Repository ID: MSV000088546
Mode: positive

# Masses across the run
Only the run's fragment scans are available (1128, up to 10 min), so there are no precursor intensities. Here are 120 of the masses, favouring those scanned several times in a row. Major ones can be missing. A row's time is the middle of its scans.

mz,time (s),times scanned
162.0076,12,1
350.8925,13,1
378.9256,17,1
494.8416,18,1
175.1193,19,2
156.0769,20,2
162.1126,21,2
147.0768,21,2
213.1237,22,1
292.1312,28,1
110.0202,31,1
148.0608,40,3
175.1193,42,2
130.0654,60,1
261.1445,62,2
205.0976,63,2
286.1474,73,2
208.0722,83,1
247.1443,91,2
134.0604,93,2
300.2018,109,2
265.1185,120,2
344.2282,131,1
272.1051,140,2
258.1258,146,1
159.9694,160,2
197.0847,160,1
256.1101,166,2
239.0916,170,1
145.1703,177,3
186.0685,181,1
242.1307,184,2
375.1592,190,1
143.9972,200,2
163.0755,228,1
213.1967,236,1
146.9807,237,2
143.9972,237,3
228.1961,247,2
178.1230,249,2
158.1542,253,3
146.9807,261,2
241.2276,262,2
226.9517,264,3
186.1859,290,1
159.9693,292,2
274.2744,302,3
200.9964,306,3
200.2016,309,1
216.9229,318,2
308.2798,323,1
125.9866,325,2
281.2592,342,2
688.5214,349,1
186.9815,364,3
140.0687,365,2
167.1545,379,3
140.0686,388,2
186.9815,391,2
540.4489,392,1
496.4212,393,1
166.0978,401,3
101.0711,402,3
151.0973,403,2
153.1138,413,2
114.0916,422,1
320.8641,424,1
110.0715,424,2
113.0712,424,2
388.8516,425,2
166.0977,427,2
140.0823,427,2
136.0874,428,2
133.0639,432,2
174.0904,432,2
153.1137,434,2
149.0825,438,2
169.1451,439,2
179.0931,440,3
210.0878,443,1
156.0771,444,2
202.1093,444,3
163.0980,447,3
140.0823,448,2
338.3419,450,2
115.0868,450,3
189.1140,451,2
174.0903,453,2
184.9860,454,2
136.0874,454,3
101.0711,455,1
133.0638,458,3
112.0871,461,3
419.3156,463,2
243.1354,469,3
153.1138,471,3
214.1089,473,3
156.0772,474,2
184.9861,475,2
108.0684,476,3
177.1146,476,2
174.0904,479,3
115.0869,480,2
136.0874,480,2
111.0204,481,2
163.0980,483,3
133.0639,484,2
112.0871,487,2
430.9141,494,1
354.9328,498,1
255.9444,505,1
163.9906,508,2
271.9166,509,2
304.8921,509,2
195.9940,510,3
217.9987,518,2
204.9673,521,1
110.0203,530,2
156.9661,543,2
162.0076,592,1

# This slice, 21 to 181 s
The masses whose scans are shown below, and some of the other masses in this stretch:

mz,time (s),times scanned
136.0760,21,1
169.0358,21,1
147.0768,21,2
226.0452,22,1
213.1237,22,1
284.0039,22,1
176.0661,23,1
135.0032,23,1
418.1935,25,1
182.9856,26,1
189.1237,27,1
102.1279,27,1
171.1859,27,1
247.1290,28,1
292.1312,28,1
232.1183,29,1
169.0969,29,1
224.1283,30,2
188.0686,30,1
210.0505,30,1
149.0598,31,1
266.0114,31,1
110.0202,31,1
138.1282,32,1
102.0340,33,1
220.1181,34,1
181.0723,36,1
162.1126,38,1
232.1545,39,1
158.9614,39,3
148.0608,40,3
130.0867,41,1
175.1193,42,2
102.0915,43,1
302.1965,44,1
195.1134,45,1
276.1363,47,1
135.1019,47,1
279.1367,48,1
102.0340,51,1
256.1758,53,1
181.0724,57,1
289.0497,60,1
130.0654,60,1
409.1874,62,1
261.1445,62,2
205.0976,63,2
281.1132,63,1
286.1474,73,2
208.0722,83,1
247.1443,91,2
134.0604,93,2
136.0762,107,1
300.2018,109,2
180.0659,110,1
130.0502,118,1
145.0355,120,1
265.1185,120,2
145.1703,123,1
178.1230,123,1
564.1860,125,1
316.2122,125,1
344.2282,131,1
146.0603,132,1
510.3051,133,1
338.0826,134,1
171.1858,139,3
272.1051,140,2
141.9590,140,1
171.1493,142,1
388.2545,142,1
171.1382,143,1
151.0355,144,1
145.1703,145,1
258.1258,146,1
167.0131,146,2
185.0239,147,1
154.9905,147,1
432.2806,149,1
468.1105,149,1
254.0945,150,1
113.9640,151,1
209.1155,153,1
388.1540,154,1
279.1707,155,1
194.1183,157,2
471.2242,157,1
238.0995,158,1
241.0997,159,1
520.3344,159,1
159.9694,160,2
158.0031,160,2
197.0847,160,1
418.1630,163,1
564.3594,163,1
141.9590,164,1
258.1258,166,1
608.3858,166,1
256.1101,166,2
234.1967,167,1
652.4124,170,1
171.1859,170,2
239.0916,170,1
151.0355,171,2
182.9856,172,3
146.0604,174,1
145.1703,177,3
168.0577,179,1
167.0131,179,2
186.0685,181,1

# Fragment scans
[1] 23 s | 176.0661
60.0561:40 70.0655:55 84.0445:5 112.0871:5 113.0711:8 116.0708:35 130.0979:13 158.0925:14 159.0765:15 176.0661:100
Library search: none. No confident formula. Fragments with one fitting formula: 113.0711 C5H9N2O+.

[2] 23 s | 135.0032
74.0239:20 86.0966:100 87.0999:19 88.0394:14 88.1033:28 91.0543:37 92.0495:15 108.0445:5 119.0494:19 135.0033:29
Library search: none. No confident formula.

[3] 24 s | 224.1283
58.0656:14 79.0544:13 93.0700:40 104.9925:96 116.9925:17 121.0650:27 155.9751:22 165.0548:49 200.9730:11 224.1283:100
Best ion formula, uncertain: C12H18NO3+.

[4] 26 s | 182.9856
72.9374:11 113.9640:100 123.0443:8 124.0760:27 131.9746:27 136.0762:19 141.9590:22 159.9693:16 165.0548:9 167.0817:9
Likely inorganic or metal-containing ion. Confidence 0.80.

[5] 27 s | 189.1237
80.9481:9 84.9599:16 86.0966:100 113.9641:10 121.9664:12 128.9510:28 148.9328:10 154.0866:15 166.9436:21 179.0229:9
Ion C8H17N2O3+, likely [M+H]+ of C8H16N2O3; structure open. Confidence 0.85.
Annotated peaks:
  86.0966 C5H12N+ (loss of C3H5NO3)
  154.0866 C8H12NO2+ (loss of H2O + NH3)

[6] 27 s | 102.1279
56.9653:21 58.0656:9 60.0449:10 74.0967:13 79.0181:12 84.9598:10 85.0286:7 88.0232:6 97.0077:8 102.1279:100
Ion C6H16N+, likely [M+H]+ of C6H15N; structure open.

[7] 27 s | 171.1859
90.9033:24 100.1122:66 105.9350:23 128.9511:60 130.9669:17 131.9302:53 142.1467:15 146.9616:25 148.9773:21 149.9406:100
Ion C10H23N2+, likely [M+H]+ of C10H22N2; structure open. Much of the strong signal is not assigned to this ion.

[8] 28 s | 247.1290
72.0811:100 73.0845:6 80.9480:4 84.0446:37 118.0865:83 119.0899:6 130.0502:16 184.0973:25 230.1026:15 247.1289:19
[M+H]+ of C10H18N2O5, probably gamma-glutamylvaline, CC(C)C(NC(=O)CCC(N)C(=O)O)C(=O)O. Confidence 0.71.
Annotated peaks:
  72.0811 C4H10N+ valine immonium
  84.0446 C4H6NO+ (loss of C6H13NO4)
  118.0865 C5H12NO2+ (loss of C5H7NO3)
  130.0502 C5H8NO3+ (loss of C5H11NO2)
  184.0973 C9H14NO3+ (loss of CH5NO2)
  230.1026 C10H16NO5+ (loss of NH3)
  247.1289 C10H19N2O5+ (precursor)
Structure candidates for C10H18N2O5 [M+H]+, most likely first:
  gamma-glutamylvaline, CC(C)C(NC(=O)CCC(N)C(=O)O)C(=O)O, p=0.71
  2-amino-5-[[(1S)-1-carboxybutyl]amino]-5-oxopentanoic acid, CCCC(NC(=O)CCC(N)C(=O)O)C(=O)O, p=0.04
  something else, p=0.25

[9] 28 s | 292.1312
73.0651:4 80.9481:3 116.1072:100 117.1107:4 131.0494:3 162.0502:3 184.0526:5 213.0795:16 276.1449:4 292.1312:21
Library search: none. Ranked ion formulas (unconfirmed): C12H23NO5P+ 0.31. Fragments with one fitting formula: 116.1072 C6H14NO+.

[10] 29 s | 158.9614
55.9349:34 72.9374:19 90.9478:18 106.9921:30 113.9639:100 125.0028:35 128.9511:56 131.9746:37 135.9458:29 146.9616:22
Likely salt cluster ion. Confidence 0.80.

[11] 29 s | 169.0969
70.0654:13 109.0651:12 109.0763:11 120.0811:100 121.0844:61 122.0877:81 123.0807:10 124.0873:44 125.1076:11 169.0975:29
Composition C8H13N2O2+; not identified further.

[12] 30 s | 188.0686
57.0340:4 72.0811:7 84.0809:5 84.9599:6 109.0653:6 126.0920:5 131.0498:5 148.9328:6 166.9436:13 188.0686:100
Best ion formula, uncertain: C9H11NNaO2+. This ion alone may not settle the call.

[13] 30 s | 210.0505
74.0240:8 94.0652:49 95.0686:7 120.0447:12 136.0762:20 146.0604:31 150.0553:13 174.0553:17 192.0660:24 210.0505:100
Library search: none. No confident formula. Fragments with one fitting formula: 74.0240 C2H4NO2+.

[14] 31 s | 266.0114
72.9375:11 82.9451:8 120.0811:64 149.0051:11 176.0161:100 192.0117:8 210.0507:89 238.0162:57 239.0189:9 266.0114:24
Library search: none. No confident formula. Losses from the precursor: CO to 238.0162.

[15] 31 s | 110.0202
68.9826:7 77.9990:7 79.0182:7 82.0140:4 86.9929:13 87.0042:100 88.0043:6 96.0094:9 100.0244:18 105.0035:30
Likely inorganic or metal-containing ion. Confidence 0.65.

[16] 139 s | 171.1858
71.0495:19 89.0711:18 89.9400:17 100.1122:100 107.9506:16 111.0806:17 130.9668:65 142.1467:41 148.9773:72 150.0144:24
Ion C10H23N2+, likely [M+H]+ of C10H22N2; structure open. Much of the strong signal is not assigned to this ion.

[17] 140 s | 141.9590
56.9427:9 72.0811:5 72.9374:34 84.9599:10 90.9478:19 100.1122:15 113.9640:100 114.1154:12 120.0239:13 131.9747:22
Likely inorganic or metal-containing ion. Confidence 0.80.

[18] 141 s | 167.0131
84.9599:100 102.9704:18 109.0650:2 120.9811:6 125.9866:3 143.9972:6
Likely inorganic or metal-containing ion. Confidence 0.80.

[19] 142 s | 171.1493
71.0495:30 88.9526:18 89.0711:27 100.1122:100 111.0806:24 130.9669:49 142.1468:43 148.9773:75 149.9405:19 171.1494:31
Ion C9H19N2O+, likely [M+H]+ of C9H18N2O; structure open. Confidence 0.82.
Annotated peaks:
  71.0495 C4H7O+ (loss of C5H12N2)
  89.0711 C3H9N2O+ (loss of C6H10)
  100.1122 C6H14N+ (loss of C3H5NO)
  111.0806 C7H11O+ (loss of C2H8N2)
  171.1494 C9H19N2O+ (precursor)

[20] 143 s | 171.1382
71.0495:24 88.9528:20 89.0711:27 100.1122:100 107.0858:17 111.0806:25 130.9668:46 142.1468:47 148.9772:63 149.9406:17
Ion C10H19O2+, likely [M+H]+ of C10H18O2; structure open. Much of the strong signal is not assigned to this ion.

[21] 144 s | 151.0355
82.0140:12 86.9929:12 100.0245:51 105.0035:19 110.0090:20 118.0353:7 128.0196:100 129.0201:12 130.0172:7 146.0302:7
Reads as magnesium adduct ion (MgC5H7N2O2+). Confidence 0.79.

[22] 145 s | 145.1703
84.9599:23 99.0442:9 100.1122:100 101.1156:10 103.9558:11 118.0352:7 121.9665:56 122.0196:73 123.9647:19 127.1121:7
Ion C8H21N2+, likely [M+H]+ of C8H20N2; structure open. Much of the strong signal is not assigned to this ion.

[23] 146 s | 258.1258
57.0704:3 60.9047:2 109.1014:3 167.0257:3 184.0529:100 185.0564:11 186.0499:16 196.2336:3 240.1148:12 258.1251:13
[M+H]+ of C13H20ClNO2; a weak lead is CC(NC(C)(C)C)C(O)c1ccc(O)c(Cl)c1 or something close to it. Confidence 0.50.
Annotated peaks:
  184.0529 C9H11ClNO+ (loss of C4H10O)
  240.1148 C13H19ClNO+ (loss of H2O)
  258.1251 C13H21ClNO2+ (precursor)
Structure candidates for C13H20ClNO2 [M+H]+, most likely first:
  CC(NC(C)(C)C)C(O)c1ccc(O)c(Cl)c1, p=0.44
  something else, p=0.56

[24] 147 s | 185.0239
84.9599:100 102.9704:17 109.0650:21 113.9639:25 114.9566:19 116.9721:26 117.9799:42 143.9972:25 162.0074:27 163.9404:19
Likely inorganic or metal-containing ion. Confidence 0.80.

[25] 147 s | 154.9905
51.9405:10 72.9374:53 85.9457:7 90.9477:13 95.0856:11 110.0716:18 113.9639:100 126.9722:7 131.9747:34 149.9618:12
Likely inorganic or metal-containing ion. Confidence 0.80.

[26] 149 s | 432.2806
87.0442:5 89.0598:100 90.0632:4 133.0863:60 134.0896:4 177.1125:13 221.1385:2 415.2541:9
[M+NH4]+ of C18H38O10, probably Nonaethylene glycol, OCCOCCOCCOCCOCCOCCOCCOCCOCCO. Confidence 0.88.
Annotated peaks:
  87.0442 C4H7O2+
  89.0598 C4H9O2+
  133.0863 C6H13O3+
  177.1125 C8H17O4+
  415.2541 C18H39O10+ (loss of NH3)
Structure candidates for C18H38O10 [M+NH4]+, most likely first:
  Nonaethylene glycol, OCCOCCOCCOCCOCCOCCOCCOCCOCCO, p=0.88
  something else, p=0.12

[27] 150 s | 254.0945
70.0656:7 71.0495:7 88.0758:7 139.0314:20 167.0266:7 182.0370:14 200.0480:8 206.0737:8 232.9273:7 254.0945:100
Ion C13H17ClNO2+, likely [M+H]+ of C13H16ClNO2; structure open. Confidence 0.87.
Annotated peaks:
  70.0656 C4H8N+ (loss of C9H9ClO2)
  71.0495 C4H7O+ (loss of C9H10ClNO)
  88.0758 C4H10NO+ (loss of C9H7ClO)
  139.0314 C8H8Cl+ (loss of C5H9NO2)
  167.0266 C9H8ClO+ (loss of C4H9NO)
  182.0370 C9H9ClNO+ (loss of C4H8O)
  200.0480 C9H11ClNO2+ (loss of C4H6)
  206.0737 C12H13ClN+ (loss of CH4O2)
  254.0945 C13H17ClNO2+ (precursor)

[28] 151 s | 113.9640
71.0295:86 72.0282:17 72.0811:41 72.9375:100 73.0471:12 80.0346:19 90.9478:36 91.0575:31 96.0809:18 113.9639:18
Reads as iron adduct ion (FeC2H4NO+). A better scan would help confirm this. Confidence 0.95.

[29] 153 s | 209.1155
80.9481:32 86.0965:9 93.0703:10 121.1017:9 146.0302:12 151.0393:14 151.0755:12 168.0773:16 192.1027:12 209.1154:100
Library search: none. No confident formula. Fragments with one fitting formula: 168.0773 C7H10N3O2+, 151.0755 C9H11O2+, 86.0965 C5H12N+.

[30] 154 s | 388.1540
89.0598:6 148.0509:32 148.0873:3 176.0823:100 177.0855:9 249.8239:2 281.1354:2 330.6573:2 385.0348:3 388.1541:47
[M+H]+ of C19H22ClN5O2; best candidate, uncertain: 4'-hydroxytrazodone, O=c1n(CCCN2CCN(c3ccc(O)c(Cl)c3)CC2)nc2ccccn12. Confidence 0.62.
Annotated peaks:
  148.0509 C7H6N3O+
  176.0823 C9H10N3O+
  388.1541 C19H23ClN5O2+ (precursor)
Structure candidates for C19H22ClN5O2 [M+H]+, most likely first:
  4'-hydroxytrazodone, O=c1n(CCCN2CCN(c3ccc(O)c(Cl)c3)CC2)nc2ccccn12, p=0.62
  O=c1n(CCC[N+]2([O-])CCN(c3cccc(Cl)c3)CC2)nc2ccccn12, p=0.04
  something else, p=0.34

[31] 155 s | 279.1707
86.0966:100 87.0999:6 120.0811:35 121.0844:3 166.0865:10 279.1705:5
[M+H]+ of C15H22N2O3; a weak lead is H-Leu-Phe-OH, CC(C)CC(N)C(=O)NC(Cc1ccccc1)C(=O)O or something close to it. Confidence 0.53.
Annotated peaks:
  86.0966 C5H12N+ (loss of C10H11NO3)
  120.0811 C8H10N+ (loss of C7H13NO3)
  166.0865 C9H12NO2+ (loss of C6H11NO)
  279.1705 C15H23N2O3+ (precursor)

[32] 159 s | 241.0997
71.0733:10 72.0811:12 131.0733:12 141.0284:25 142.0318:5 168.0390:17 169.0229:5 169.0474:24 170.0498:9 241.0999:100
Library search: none. No confident formula. Fragments with one fitting formula: 72.0811 C4H10N+.

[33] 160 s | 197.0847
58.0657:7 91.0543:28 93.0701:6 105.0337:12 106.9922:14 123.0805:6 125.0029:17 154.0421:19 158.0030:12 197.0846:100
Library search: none. Ranked ion formulas (unconfirmed): C10H14ClN2+ 0.09. Fragments with one fitting formula: 93.0701 C7H9+, 91.0543 C7H7+.

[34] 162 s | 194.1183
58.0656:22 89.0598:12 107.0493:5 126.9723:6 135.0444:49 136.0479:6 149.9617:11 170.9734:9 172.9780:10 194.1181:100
Best ion formula, uncertain: C11H16NO2+. Confidence 0.66.
Annotated peaks:
  58.0656 C3H8N+ (loss of C8H8O2)
  107.0493 C7H7O+ (loss of C4H9NO)
  135.0444 C8H7O2+ (loss of C3H9N)
  194.1181 C11H16NO2+ (precursor)
Structure candidates for C11H16NO2 [M]+, most likely first:
  (3-carboxyphenyl)methyl-trimethylazanium, C[N+](C)(C)Cc1cccc(C(=O)O)c1, p=0.47
  (4-carboxyphenyl)methyl-trimethylazanium, C[N+](C)(C)Cc1ccc(C(=O)O)cc1, p=0.05
  something else, p=0.48

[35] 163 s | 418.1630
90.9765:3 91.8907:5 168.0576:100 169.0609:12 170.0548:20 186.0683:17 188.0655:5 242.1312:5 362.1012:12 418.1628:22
Likely CC(NC(C)(C)C)C(OC1OC(C(=O)O)C(O)C(O)C1O)c1cccc(Cl)c1 or a close isomer (C19H28ClNO7, [M+H]+). Confidence 0.73.
Annotated peaks:
  168.0576 C9H11ClN+
  186.0683 C9H13ClNO+
  242.1312 C13H21ClNO+ (loss of C6H8O6)
  362.1012 C15H21ClNO7+ (loss of C4H8)
  418.1628 C19H29ClNO7+ (precursor)

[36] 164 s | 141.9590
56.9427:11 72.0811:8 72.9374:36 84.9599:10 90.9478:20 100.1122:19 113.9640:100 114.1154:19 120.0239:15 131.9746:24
Likely inorganic or metal-containing ion. Confidence 0.80.

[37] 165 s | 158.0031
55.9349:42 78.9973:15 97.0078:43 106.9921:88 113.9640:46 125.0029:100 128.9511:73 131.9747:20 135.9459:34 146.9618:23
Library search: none. No confident formula.

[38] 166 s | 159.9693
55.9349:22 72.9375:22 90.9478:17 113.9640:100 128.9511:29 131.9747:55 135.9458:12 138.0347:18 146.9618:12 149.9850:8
Likely inorganic or metal-containing ion. Confidence 0.80.

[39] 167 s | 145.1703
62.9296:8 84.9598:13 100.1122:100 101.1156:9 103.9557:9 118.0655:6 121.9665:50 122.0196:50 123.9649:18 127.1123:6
Ion C8H21N2+, likely [M+H]+ of C8H20N2; structure open. Much of the strong signal is not assigned to this ion.

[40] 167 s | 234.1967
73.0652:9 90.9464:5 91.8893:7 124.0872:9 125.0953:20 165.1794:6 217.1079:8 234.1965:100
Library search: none. No confident formula. Fragments with one fitting formula: 124.0872 C6H10N3+.

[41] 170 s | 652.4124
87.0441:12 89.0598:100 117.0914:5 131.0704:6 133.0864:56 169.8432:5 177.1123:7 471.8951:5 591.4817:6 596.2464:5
[M+NH4]+ of C28H58O15, probably HO-PEG14-OH, OCCOCCOCCOCCOCCOCCOCCOCCOCCOCCOCCOCCOCCOCCO. Confidence 0.84. Likely class: Organooxygen compounds.
Annotated peaks:
  87.0441 C4H7O2+
  89.0598 C4H9O2+
  117.0914 C6H13O2+
  131.0704 C6H11O3+
  133.0864 C6H13O3+
  177.1123 C8H17O4+
Structure candidates for C28H58O15 [M+NH4]+, most likely first:
  HO-PEG14-OH, OCCOCCOCCOCCOCCOCCOCCOCCOCCOCCOCCOCCOCCOCCO, p=0.84
  something else, p=0.16

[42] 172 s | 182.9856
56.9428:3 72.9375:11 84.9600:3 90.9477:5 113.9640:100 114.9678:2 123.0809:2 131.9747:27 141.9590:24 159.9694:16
Likely inorganic or metal-containing ion. Confidence 0.80.

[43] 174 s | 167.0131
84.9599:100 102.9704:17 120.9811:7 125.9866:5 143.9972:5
Likely inorganic or metal-containing ion. Confidence 0.80.

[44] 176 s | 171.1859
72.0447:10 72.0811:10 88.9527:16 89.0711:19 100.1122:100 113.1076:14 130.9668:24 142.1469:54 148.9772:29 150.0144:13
Ion C10H23N2+, likely [M+H]+ of C10H22N2; structure open. Confidence 0.87.
Annotated peaks:
  72.0811 C4H10N+ (loss of C6H13N)
  100.1122 C6H14N+ (loss of C4H9N)
  113.1076 C6H13N2+ (loss of C4H10)
Structure candidates for C10H22N2 [M+H]+, most likely first:
  N,N,N',N'-tetraethylethene-1,2-diamine, CCN(C=CN(CC)CC)CC, p=0.17
  something else, p=0.83

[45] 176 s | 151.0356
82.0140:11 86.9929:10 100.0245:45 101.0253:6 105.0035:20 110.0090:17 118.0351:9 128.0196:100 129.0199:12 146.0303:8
Reads as magnesium adduct ion (MgC5H7N2O2+). Confidence 0.79.

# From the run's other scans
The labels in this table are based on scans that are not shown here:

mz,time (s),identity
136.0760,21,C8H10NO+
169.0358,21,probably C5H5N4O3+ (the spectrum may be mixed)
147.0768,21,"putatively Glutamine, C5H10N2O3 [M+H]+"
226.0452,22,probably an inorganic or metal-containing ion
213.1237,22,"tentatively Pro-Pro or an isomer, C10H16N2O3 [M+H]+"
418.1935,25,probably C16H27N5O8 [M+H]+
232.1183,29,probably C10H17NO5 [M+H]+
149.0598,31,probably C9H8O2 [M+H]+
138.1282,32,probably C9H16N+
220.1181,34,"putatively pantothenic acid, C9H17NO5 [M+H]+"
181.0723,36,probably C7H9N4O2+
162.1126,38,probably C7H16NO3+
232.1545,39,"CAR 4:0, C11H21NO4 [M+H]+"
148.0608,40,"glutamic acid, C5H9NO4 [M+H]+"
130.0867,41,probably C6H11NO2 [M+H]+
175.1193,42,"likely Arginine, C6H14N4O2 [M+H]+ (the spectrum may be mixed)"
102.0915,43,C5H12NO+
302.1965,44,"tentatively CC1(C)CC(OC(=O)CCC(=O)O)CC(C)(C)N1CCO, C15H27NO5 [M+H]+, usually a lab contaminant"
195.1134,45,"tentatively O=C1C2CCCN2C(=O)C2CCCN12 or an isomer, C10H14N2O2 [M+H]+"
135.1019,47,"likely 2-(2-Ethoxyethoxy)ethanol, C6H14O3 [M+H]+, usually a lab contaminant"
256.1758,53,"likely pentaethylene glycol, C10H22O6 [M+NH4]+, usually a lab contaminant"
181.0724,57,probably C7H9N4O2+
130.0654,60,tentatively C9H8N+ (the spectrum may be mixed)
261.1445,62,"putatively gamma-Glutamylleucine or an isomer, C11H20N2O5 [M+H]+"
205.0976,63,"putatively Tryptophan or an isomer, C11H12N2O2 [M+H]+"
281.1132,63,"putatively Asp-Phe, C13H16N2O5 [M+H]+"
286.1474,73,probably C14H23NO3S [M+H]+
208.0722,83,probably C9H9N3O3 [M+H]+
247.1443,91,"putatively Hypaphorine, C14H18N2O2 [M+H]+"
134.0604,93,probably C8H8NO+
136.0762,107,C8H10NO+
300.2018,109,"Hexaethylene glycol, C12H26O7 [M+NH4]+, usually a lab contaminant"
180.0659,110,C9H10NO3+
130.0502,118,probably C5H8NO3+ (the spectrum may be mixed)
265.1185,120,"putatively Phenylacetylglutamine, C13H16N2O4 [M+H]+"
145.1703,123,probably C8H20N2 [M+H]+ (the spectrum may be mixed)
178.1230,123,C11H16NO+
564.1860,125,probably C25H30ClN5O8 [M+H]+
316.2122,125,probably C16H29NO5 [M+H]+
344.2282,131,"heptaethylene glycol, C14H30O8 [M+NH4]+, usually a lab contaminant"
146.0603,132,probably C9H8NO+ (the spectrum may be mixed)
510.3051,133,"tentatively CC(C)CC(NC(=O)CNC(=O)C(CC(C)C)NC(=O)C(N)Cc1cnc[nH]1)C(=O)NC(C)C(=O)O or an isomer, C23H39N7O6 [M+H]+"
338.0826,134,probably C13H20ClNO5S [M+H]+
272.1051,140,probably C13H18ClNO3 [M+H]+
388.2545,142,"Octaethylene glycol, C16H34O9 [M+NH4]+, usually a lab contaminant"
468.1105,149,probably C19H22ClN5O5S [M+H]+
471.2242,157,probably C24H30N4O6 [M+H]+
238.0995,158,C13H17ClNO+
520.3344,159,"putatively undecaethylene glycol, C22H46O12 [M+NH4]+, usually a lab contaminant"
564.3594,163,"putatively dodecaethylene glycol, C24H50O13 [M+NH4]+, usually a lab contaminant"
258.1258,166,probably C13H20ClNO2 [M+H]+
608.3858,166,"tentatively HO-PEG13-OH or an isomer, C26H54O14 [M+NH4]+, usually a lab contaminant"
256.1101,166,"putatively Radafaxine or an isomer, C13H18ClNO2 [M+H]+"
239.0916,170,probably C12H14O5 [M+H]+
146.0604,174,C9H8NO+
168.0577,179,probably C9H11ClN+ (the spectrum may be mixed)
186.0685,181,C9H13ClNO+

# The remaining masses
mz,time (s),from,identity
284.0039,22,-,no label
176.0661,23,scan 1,no label
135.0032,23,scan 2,no label
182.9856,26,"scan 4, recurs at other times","probably an inorganic or metal-containing ion (perhaps background, or a peak's tail)"
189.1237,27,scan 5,probably C8H16N2O3 [M+H]+
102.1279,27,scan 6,probably C6H15N [M+H]+
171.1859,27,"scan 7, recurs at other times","probably C10H22N2 [M+H]+ (the spectrum may be mixed) (perhaps background, or a peak's tail)"
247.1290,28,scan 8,"likely gamma-glutamylvaline, C10H18N2O5 [M+H]+"
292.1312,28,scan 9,no label
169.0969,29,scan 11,probably C8H13N2O2+
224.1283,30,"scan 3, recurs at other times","tentatively C12H18NO3+ (perhaps background, or a peak's tail)"
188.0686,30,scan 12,tentatively C9H11NNaO2+
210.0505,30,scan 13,no label
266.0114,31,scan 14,no label
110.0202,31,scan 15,probably an inorganic or metal-containing ion
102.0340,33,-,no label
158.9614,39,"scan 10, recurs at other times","probably a salt cluster ion (perhaps background, or a peak's tail)"
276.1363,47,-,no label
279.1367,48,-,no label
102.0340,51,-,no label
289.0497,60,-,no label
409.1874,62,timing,probably [2M+H]+ of the molecule that gives 205.0976 (putatively Tryptophan or an isomer)
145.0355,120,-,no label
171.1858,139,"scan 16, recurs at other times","probably C10H22N2 [M+H]+ (the spectrum may be mixed) (perhaps background, or a peak's tail)"
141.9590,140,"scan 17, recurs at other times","probably an inorganic or metal-containing ion (perhaps background, or a peak's tail)"
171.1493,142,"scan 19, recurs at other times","probably C9H18N2O [M+H]+ (perhaps background, or a peak's tail)"
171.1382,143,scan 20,probably C10H18O2 [M+H]+ (the spectrum may be mixed)
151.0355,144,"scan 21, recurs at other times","probably a magnesium adduct ion (perhaps background, or a peak's tail)"
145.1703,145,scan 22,probably C8H20N2 [M+H]+ (the spectrum may be mixed)
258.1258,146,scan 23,"tentatively CC(NC(C)(C)C)C(O)c1ccc(O)c(Cl)c1 or an isomer, C13H20ClNO2 [M+H]+"
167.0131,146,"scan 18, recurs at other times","probably an inorganic or metal-containing ion (perhaps background, or a peak's tail)"
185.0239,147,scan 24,probably an inorganic or metal-containing ion
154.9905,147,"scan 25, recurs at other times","probably an inorganic or metal-containing ion (perhaps background, or a peak's tail)"
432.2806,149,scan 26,"likely Nonaethylene glycol, C18H38O10 [M+NH4]+, usually a lab contaminant"
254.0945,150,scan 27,probably C13H16ClNO2 [M+H]+
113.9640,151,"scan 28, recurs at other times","probably an iron adduct ion (perhaps background, or a peak's tail)"
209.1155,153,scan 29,no label
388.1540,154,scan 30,"tentatively 4'-hydroxytrazodone, C19H22ClN5O2 [M+H]+"
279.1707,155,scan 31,"tentatively H-Leu-Phe-OH or an isomer, C15H22N2O3 [M+H]+"
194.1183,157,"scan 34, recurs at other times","tentatively C11H16NO2+ (perhaps background, or a peak's tail)"
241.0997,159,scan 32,no label
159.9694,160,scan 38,probably an inorganic or metal-containing ion
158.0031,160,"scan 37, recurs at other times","no label (perhaps background, or a peak's tail)"
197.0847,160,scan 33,no label
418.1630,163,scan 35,"likely CC(NC(C)(C)C)C(OC1OC(C(=O)O)C(O)C(O)C1O)c1cccc(Cl)c1 or an isomer, C19H28ClNO7 [M+H]+"
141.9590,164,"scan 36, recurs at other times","probably an inorganic or metal-containing ion (perhaps background, or a peak's tail)"
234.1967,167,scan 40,no label
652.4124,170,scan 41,"likely HO-PEG14-OH, C28H58O15 [M+NH4]+, usually a lab contaminant"
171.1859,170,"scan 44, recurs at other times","probably C10H22N2 [M+H]+ (perhaps background, or a peak's tail)"
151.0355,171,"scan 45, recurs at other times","probably a magnesium adduct ion (perhaps background, or a peak's tail)"
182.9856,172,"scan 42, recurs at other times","probably an inorganic or metal-containing ion (perhaps background, or a peak's tail)"
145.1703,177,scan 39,probably C8H20N2 [M+H]+ (the spectrum may be mixed)
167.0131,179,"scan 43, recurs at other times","probably an inorganic or metal-containing ion (perhaps background, or a peak's tail)"

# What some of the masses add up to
- At 63 s, 2 masses probably come from one molecule, putatively Tryptophan or an isomer (C11H12N2O2): 205.0976 [M+H]+ and 409.1874 [2M+H]+.